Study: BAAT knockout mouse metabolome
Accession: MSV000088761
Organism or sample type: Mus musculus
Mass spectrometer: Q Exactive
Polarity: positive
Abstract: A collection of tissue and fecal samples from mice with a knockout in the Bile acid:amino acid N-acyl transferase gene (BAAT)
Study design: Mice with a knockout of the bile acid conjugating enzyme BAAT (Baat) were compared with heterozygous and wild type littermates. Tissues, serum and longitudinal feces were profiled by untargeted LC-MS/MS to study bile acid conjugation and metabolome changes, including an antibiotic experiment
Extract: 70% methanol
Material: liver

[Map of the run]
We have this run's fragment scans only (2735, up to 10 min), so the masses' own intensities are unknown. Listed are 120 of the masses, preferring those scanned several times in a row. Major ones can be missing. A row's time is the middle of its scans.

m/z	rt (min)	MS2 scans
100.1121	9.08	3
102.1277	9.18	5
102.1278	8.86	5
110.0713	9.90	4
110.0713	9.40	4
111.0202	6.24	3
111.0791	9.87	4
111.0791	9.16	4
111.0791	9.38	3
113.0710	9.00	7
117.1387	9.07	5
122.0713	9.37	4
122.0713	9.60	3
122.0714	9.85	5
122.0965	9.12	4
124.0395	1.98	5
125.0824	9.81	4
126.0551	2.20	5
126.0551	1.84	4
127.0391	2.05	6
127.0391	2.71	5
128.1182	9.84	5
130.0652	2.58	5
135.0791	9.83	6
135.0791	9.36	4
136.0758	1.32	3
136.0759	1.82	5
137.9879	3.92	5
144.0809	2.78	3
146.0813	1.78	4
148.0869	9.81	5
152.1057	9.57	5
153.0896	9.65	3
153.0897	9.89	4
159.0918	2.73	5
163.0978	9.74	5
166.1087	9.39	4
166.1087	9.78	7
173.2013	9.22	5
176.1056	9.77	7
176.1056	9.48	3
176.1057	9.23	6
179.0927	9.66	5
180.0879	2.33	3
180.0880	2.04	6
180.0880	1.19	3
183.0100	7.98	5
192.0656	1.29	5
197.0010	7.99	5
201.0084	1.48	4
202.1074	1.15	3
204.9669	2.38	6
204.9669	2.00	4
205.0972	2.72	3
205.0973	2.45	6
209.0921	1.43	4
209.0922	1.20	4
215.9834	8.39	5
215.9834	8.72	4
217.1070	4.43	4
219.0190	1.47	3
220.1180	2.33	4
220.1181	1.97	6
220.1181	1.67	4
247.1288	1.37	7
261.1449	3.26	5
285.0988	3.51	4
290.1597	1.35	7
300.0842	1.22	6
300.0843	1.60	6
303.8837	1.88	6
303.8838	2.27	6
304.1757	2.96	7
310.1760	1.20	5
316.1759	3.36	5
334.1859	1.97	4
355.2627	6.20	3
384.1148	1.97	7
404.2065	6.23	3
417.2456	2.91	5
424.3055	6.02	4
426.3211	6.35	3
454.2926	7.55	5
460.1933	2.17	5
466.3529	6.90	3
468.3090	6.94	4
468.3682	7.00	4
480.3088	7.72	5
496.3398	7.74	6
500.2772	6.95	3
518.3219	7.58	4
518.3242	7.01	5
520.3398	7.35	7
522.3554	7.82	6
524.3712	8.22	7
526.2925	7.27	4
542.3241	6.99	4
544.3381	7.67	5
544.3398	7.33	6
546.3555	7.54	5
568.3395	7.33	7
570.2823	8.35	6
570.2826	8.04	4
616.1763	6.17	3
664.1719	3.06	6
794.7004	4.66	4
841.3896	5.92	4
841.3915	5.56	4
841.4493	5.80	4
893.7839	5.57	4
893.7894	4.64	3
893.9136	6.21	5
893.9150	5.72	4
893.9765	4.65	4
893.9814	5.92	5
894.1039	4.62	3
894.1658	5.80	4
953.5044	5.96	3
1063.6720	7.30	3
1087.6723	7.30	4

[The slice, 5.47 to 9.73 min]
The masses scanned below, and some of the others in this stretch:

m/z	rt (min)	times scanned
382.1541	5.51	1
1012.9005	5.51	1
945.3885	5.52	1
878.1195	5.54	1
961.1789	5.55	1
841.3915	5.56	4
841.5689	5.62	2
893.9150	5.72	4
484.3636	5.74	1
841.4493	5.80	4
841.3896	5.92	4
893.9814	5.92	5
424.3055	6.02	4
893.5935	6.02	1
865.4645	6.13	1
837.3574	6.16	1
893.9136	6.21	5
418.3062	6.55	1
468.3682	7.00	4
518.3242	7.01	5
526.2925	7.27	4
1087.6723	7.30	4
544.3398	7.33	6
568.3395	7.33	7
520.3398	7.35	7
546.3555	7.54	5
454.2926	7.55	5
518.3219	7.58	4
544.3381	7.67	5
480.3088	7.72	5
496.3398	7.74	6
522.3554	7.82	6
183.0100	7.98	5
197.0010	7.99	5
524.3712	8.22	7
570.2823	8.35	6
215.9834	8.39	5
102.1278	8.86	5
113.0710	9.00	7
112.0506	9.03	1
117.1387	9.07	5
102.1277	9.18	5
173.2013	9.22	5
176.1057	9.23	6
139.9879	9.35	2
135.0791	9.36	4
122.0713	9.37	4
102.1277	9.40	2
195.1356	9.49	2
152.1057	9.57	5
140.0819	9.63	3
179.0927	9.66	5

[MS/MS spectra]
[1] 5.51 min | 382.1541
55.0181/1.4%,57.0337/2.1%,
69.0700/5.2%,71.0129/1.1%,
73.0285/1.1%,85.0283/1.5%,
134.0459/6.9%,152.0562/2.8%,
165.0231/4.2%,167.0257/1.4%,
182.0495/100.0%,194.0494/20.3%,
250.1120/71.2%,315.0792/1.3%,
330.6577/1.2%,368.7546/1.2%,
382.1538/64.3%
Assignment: [M+H]+ of C16H23N5O4S, probably CSc1nc(NCC=C(C)C)c2ncn(C3OC(CO)C(O)C3O)c2n1. Confidence 0.78. Class: Purine nucleosides.
Chance of each structure for C16H23N5O4S [M+H]+:
CSc1nc(NCC=C(C)C)c2ncn(C3OC(CO)C(O)C3O)c2n1: 78%
other: 22%
Annotated peaks:
69.0700 = C5H9+ (piece *CC=C(C)C)
134.0459 = C5H4N5+
165.0231 = C6H5N4S+
182.0495 = C6H8N5S+
194.0494 = C7H8N5S+
250.1120 = C11H16N5S+ (piece *n1cnc2c(NCC=C(C)C)nc(SC)nc21)
382.1538 = precursor

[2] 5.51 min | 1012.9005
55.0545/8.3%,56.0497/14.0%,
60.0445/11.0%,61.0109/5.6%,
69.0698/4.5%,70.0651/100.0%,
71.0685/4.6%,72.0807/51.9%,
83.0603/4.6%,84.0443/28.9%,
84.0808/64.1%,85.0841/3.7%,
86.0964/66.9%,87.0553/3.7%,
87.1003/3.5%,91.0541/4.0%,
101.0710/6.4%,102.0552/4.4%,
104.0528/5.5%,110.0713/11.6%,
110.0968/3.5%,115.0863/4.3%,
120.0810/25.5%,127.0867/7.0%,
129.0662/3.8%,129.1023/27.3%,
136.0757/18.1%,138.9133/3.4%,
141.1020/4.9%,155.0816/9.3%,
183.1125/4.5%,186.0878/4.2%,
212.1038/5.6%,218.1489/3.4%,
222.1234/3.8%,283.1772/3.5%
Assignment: Fragments with one fitting formula: 155.0816 C7H11N2O2+, 136.0757 C8H10NO+, 127.0867 C6H11N2O+, 110.0713 C5H8N3+, 101.0710 C4H9N2O+, 86.0964 C5H12N+, 84.0808 C5H10N+, 84.0443 C4H6NO+, 72.0807 C4H10N+, 70.0651 C4H8N+, 60.0445 C2H6NO+, 56.0497 C3H6N+, 55.0545 C4H7+. Often a marker: 136.0757 (tyrosine immonium), 86.0964 (leucine or isoleucine immonium), 84.0808 (lysine or pipecolate immonium); isomers are possible. Formula: undetermined. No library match.

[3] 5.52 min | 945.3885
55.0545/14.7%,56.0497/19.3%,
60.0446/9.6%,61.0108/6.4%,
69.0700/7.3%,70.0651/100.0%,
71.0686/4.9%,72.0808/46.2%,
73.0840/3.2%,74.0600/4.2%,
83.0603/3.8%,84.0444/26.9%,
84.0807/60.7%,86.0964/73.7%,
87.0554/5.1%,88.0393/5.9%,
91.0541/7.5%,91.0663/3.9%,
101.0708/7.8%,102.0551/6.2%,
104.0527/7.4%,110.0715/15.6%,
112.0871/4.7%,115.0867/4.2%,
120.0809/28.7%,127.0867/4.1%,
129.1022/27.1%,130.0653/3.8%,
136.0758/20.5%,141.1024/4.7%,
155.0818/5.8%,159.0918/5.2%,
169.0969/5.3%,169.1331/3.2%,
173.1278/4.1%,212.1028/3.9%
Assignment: Fragments with one fitting formula: 169.0969 C8H13N2O2+, 159.0918 C10H11N2+, 155.0818 C7H11N2O2+, 136.0758 C8H10NO+, 110.0715 C5H8N3+, 102.0551 C4H8NO2+, 101.0708 C4H9N2O+, 91.0541 C7H7+, 88.0393 C3H6NO2+, 87.0554 C3H7N2O+, 86.0964 C5H12N+, 84.0807 C5H10N+, 84.0444 C4H6NO+, 72.0808 C4H10N+, 70.0651 C4H8N+, 69.0700 C5H9+, 60.0446 C2H6NO+, 56.0497 C3H6N+, 55.0545 C4H7+. Often a marker: 136.0758 (tyrosine immonium), 110.0715 (histidine immonium), 86.0964 (leucine or isoleucine immonium); isomers are possible. Formula: undetermined. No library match.

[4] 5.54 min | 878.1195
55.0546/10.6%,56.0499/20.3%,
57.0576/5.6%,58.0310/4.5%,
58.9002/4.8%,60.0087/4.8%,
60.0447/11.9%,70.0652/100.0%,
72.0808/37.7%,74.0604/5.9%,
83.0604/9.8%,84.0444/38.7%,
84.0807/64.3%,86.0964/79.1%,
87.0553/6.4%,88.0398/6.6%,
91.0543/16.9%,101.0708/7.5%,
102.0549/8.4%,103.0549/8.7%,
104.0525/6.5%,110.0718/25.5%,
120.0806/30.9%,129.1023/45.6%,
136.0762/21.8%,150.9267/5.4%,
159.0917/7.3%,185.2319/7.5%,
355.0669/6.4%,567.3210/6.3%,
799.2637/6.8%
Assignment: Fragments with one fitting formula: 159.0917 C10H11N2+, 136.0762 C8H10NO+, 102.0549 C4H8NO2+, 101.0708 C4H9N2O+, 91.0543 C7H7+, 88.0398 C3H6NO2+, 87.0553 C3H7N2O+, 86.0964 C5H12N+, 84.0807 C5H10N+, 84.0444 C4H6NO+, 83.0604 C4H7N2+, 74.0604 C3H8NO+, 72.0808 C4H10N+, 70.0652 C4H8N+, 60.0447 C2H6NO+, 56.0499 C3H6N+, 55.0546 C4H7+. Often a marker: 136.0762 (tyrosine immonium), 91.0543 (benzyl or tropylium), 86.0964 (leucine or isoleucine immonium); isomers are possible. Formula: undetermined. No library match.

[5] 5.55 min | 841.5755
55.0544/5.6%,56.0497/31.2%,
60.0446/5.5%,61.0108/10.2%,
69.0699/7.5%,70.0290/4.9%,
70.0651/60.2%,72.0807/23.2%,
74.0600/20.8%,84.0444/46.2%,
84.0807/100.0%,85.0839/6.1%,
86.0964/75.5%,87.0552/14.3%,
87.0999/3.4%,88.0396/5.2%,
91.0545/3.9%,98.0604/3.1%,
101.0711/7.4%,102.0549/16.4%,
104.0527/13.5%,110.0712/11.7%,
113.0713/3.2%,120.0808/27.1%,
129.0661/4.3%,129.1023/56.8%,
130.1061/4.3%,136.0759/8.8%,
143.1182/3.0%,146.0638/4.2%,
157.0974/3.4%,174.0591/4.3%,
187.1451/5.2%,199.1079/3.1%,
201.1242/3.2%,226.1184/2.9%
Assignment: Fragments with one fitting formula: 136.0759 C8H10NO+, 110.0712 C5H8N3+, 102.0549 C4H8NO2+, 101.0711 C4H9N2O+, 88.0396 C3H6NO2+, 87.0552 C3H7N2O+, 86.0964 C5H12N+, 84.0807 C5H10N+, 84.0444 C4H6NO+, 74.0600 C3H8NO+, 72.0807 C4H10N+, 70.0651 C4H8N+, 69.0699 C5H9+, 60.0446 C2H6NO+, 56.0497 C3H6N+, 55.0544 C4H7+. Often a marker: 86.0964 (leucine or isoleucine immonium), 84.0807 (lysine or pipecolate immonium), 84.0444 (glutamate or glutamine fragment); isomers are possible. Formula: undetermined. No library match.

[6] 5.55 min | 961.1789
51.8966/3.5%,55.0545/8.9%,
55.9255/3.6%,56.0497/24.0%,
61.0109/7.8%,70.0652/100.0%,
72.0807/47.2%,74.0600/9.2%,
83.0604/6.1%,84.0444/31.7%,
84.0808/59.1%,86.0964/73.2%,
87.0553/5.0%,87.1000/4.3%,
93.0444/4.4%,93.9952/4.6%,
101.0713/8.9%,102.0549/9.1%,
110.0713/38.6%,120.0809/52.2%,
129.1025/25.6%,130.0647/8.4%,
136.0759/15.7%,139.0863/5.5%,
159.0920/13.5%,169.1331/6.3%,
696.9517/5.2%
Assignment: Fragments with one fitting formula: 159.0920 C10H11N2+, 139.0863 C7H11N2O+, 136.0759 C8H10NO+, 130.0647 C9H8N+, 110.0713 C5H8N3+, 102.0549 C4H8NO2+, 101.0713 C4H9N2O+, 87.0553 C3H7N2O+, 86.0964 C5H12N+, 84.0808 C5H10N+, 84.0444 C4H6NO+, 83.0604 C4H7N2+, 74.0600 C3H8NO+, 72.0807 C4H10N+, 70.0652 C4H8N+, 56.0497 C3H6N+, 55.0545 C4H7+. Often a marker: 136.0759 (tyrosine immonium), 110.0713 (histidine immonium), 86.0964 (leucine or isoleucine immonium); isomers are possible. Formula: undetermined. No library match.

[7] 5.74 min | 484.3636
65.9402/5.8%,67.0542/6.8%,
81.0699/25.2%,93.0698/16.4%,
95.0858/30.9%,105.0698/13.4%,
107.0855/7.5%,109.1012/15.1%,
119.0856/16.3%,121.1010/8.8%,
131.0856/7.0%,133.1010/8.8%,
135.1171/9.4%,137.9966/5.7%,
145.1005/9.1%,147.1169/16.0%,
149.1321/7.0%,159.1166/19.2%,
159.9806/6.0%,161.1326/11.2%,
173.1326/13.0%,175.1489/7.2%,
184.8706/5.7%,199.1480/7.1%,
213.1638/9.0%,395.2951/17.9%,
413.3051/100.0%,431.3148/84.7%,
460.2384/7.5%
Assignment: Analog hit: trihydroxycholestanoic acid | CC(CCCC(C)C1CCC2C3C(O)CC4CC(O)CCC4(C)C3CC(O)C12C)C(=O)O | [M+NH4]+ | delta +15.9949 | +O. (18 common, 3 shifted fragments) Ion C27H50NO6+, neutral C27H46O6. Most simply an extra oxygen (hydroxylated or oxidized form), position undetermined. Treat the relationship as a lead only.
Annotated peaks:
81.0699 = C6H9+
93.0698 = C7H9+
95.0858 = C7H11+
105.0698 = C8H9+
107.0855 = C8H11+
109.1012 = C8H13+
119.0856 = C9H11+
121.1010 = C9H13+
131.0856 = C10H11+
133.1010 = C10H13+
135.1171 = C10H15+
145.1005 = C11H13+
147.1169 = C11H15+
159.1166 = C12H15+
161.1326 = C12H17+
173.1326 = C13H17+
199.1480 = C15H19+
213.1638 = C16H21+
395.2951 = C27H39O2+
413.3051 = C27H41O3+
431.3148 = C27H43O4+ (loss of 2 H2O + NH3)

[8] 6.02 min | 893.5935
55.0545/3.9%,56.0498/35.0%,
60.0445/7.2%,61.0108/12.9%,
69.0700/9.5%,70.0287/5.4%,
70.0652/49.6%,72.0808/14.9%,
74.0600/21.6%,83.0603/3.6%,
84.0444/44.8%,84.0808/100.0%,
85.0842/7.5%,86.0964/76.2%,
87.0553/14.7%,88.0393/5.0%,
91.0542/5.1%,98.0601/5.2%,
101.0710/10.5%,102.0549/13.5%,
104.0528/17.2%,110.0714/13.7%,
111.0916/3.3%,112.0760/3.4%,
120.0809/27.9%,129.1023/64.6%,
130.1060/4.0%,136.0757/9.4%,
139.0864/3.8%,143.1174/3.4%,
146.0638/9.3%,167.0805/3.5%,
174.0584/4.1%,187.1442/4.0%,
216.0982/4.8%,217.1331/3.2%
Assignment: Fragments with one fitting formula: 136.0757 C8H10NO+, 110.0714 C5H8N3+, 102.0549 C4H8NO2+, 101.0710 C4H9N2O+, 98.0601 C5H8NO+, 91.0542 C7H7+, 88.0393 C3H6NO2+, 87.0553 C3H7N2O+, 86.0964 C5H12N+, 84.0808 C5H10N+, 84.0444 C4H6NO+, 74.0600 C3H8NO+, 72.0808 C4H10N+, 70.0652 C4H8N+, 70.0287 C3H4NO+, 69.0700 C5H9+, 60.0445 C2H6NO+, 56.0498 C3H6N+. Often a marker: 86.0964 (leucine or isoleucine immonium), 84.0808 (lysine or pipecolate immonium), 84.0444 (glutamate or glutamine fragment); isomers are possible. Formula: undetermined. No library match.

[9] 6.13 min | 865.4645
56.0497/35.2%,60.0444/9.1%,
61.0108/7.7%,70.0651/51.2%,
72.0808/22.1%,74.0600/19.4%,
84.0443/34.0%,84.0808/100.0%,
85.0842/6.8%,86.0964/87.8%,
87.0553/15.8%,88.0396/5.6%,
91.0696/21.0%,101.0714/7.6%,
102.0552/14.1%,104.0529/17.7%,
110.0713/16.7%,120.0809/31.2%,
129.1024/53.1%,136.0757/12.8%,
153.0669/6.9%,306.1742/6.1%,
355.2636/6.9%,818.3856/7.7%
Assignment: Fragments with one fitting formula: 136.0757 C8H10NO+, 110.0713 C5H8N3+, 102.0552 C4H8NO2+, 101.0714 C4H9N2O+, 88.0396 C3H6NO2+, 87.0553 C3H7N2O+, 86.0964 C5H12N+, 84.0808 C5H10N+, 84.0443 C4H6NO+, 74.0600 C3H8NO+, 72.0808 C4H10N+, 70.0651 C4H8N+, 60.0444 C2H6NO+, 56.0497 C3H6N+. Often a marker: 110.0713 (histidine immonium), 86.0964 (leucine or isoleucine immonium), 84.0808 (lysine or pipecolate immonium); isomers are possible. Formula: undetermined. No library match.

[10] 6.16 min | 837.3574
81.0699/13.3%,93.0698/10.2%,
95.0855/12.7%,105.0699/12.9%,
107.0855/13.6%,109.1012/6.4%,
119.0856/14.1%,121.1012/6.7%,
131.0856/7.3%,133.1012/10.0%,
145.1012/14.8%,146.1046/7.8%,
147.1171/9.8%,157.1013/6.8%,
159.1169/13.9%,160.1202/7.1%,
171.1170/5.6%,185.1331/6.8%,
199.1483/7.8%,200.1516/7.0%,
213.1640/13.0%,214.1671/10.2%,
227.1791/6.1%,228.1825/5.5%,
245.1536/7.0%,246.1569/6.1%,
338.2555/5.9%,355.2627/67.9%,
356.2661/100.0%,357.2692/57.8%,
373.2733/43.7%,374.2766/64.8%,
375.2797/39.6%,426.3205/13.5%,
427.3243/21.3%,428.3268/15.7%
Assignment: Fragments with one fitting formula: 171.1170 C13H15+, 159.1169 C12H15+, 157.1013 C12H13+, 147.1171 C11H15+, 145.1012 C11H13+, 133.1012 C10H13+, 131.0856 C10H11+, 121.1012 C9H13+, 119.0856 C9H11+, 109.1012 C8H13+, 107.0855 C8H11+, 105.0699 C8H9+, 95.0855 C7H11+, 93.0698 C7H9+, 81.0699 C6H9+. Formula: undetermined. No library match.

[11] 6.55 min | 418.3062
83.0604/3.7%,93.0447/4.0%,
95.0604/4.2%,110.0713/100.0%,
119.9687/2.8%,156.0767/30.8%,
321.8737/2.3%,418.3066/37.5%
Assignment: Likely formula C24H39N3O3 ([M+H]+, ion C24H40N3O3+). Confidence 0.99. Class: Carboxylic acids and derivatives.
Annotated peaks:
95.0604 = C5H7N2+
110.0713 = C5H8N3+
156.0767 = C6H10N3O2+
418.3066 = precursor

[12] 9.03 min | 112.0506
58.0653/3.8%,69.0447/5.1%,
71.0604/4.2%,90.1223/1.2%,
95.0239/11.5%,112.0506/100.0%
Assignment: Likely formula C4H5N3O ([M+H]+, ion C4H6N3O+). Confidence 0.96.
Chance of each structure for C4H5N3O [M+H]+:
Cytosine, N=c1ccnc(O)[nH]1: 44%
Imexon, NC1=NC(=O)N2CC12: 5%
other: 51%
Annotated peaks:
69.0447 = C3H5N2+ (loss of HNCO)
95.0239 = C4H3N2O+ (loss of NH3)
112.0506 = precursor

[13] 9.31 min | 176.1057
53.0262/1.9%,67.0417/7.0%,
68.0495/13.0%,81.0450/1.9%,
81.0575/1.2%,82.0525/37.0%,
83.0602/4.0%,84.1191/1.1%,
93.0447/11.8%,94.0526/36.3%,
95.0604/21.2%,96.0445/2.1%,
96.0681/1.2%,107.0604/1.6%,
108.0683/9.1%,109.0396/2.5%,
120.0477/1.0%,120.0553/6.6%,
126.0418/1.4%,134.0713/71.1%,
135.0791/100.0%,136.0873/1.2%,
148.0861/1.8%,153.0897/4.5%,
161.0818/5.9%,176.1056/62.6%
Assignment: Fragments with one fitting formula: 161.0818 C8H9N4+, 134.0713 C7H8N3+, 120.0553 C6H6N3+, 68.0495 C4H6N+. Formula: undetermined. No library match.

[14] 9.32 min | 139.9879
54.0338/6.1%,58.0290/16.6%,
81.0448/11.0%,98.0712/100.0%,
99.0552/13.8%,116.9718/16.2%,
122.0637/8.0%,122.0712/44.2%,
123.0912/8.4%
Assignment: Formula: undetermined. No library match.

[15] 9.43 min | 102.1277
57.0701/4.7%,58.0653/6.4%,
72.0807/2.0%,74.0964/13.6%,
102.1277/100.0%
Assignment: Tentatively Triethylamine, CCN(CC)CC (C6H15N, [M+H]+). Confidence 0.51. Class: Organonitrogen compounds.
Chance of each structure for C6H15N [M+H]+:
Triethylamine, CCN(CC)CC: 51%
other: 49%
Annotated peaks:
57.0701 = C4H9+ (loss of C2H7N)
58.0653 = C3H8N+ (loss of C3H8)
72.0807 = C4H10N+ (loss of C2H6)
74.0964 = C4H12N+ (loss of C2H4)
102.1277 = precursor

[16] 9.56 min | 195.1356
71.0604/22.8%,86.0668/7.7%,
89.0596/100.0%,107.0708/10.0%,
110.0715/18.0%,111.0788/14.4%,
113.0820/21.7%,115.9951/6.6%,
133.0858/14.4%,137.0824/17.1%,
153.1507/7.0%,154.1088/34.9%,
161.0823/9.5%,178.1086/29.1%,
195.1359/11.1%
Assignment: Ion formula probably C8H15N6+. Another ion of the same compound would help confirm this. Confidence 0.89.
Annotated peaks:
71.0604 = C3H7N2+
110.0715 = C5H8N3+ (loss of C3H7N3)
113.0820 = C4H9N4+ (loss of C4H6N2)
137.0824 = C6H9N4+ (loss of C2H6N2)
154.1088 = C6H12N5+ (loss of C2H3N)
178.1086 = C8H12N5+ (loss of NH3)
195.1359 = precursor

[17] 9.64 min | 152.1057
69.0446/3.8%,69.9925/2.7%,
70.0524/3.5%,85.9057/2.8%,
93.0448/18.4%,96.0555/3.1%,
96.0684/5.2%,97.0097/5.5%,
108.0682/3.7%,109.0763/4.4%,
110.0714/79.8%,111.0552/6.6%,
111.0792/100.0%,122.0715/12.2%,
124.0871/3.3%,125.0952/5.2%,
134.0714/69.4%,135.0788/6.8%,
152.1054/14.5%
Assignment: Fragments with one fitting formula: 122.0715 C6H8N3+, 110.0714 C5H8N3+, 93.0448 C5H5N2+. Often a marker: 110.0714 (histidine immonium); isomers are possible. Formula: undetermined. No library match.

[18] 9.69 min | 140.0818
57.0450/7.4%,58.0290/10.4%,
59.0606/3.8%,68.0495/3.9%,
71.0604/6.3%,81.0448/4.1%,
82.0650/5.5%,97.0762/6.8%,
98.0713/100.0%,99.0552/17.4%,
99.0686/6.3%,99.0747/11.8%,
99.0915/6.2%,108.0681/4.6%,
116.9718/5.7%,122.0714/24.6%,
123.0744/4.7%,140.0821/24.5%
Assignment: Composition C6H10N3O+; not identified further. Confidence 1.00. Class: Organonitrogen compounds.
Annotated peaks:
57.0450 = C2H5N2+ (loss of C4H5NO)
58.0290 = C2H4NO+ (loss of C4H6N2)
71.0604 = C3H7N2+ (loss of C3H3NO)
81.0448 = C4H5N2+ (loss of C2H5NO)
82.0650 = C5H8N+ (loss of CH2N2O)
97.0762 = C5H9N2+ (loss of HNCO)
98.0713 = C4H8N3+ (loss of C2H2O)
99.0552 = C4H7N2O+ (loss of C2H3N)
122.0714 = C6H8N3+ (loss of H2O)
140.0821 = precursor

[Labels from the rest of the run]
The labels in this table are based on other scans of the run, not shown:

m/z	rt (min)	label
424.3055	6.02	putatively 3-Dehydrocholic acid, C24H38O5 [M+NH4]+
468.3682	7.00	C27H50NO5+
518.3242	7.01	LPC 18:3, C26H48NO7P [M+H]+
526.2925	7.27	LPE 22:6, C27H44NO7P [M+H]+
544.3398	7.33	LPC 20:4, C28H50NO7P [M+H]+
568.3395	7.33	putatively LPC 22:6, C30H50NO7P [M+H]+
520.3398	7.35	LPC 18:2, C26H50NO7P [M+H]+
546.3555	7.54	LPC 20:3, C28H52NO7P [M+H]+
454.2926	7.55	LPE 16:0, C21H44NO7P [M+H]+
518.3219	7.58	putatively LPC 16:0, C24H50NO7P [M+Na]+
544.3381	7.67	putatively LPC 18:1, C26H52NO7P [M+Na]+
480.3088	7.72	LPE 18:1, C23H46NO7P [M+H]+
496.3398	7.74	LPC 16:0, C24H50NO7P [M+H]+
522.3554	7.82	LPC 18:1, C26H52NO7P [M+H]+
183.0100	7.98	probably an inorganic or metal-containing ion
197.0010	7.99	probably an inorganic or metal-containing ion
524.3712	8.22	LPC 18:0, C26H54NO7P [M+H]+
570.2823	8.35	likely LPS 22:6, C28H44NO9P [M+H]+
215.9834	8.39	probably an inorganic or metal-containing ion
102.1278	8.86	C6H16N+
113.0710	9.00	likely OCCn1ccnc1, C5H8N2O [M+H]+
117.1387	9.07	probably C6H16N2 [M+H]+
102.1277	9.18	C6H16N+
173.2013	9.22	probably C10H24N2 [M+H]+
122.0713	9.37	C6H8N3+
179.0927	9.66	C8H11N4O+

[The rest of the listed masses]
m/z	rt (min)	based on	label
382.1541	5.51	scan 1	likely CSc1nc(NCC=C(C)C)c2ncn(C3OC(CO)C(O)C3O)c2n1, C16H23N5O4S [M+H]+
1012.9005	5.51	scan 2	unknown
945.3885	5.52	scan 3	unknown
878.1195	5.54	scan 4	unknown
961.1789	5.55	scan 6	unknown
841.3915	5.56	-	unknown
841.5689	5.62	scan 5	unknown
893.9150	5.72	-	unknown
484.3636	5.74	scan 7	probably C27H46O6 [M+NH4]+
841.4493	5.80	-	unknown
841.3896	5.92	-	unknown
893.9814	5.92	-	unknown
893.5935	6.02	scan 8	unknown
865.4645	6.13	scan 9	unknown
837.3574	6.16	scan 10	unknown
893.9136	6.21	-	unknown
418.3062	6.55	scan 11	probably C24H39N3O3 [M+H]+
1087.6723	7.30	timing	probably [2M+H]+ of the molecule that gives 544.3398 (LPC 20:4)
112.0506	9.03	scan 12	probably C4H5N3O [M+H]+
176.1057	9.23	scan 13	unknown
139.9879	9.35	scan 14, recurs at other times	unknown (perhaps background, or a peak's tail)
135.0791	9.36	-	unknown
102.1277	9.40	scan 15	tentatively Triethylamine, C6H15N [M+H]+, usually a lab contaminant
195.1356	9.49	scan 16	tentatively C8H15N6+
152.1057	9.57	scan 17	unknown
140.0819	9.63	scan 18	C6H10N3O+

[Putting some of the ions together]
- At 7.33 min, 2 masses probably come from one molecule, LPC 20:4 (C28H50NO7P): 544.3398 [M+H]+ and 1087.6723 [2M+H]+.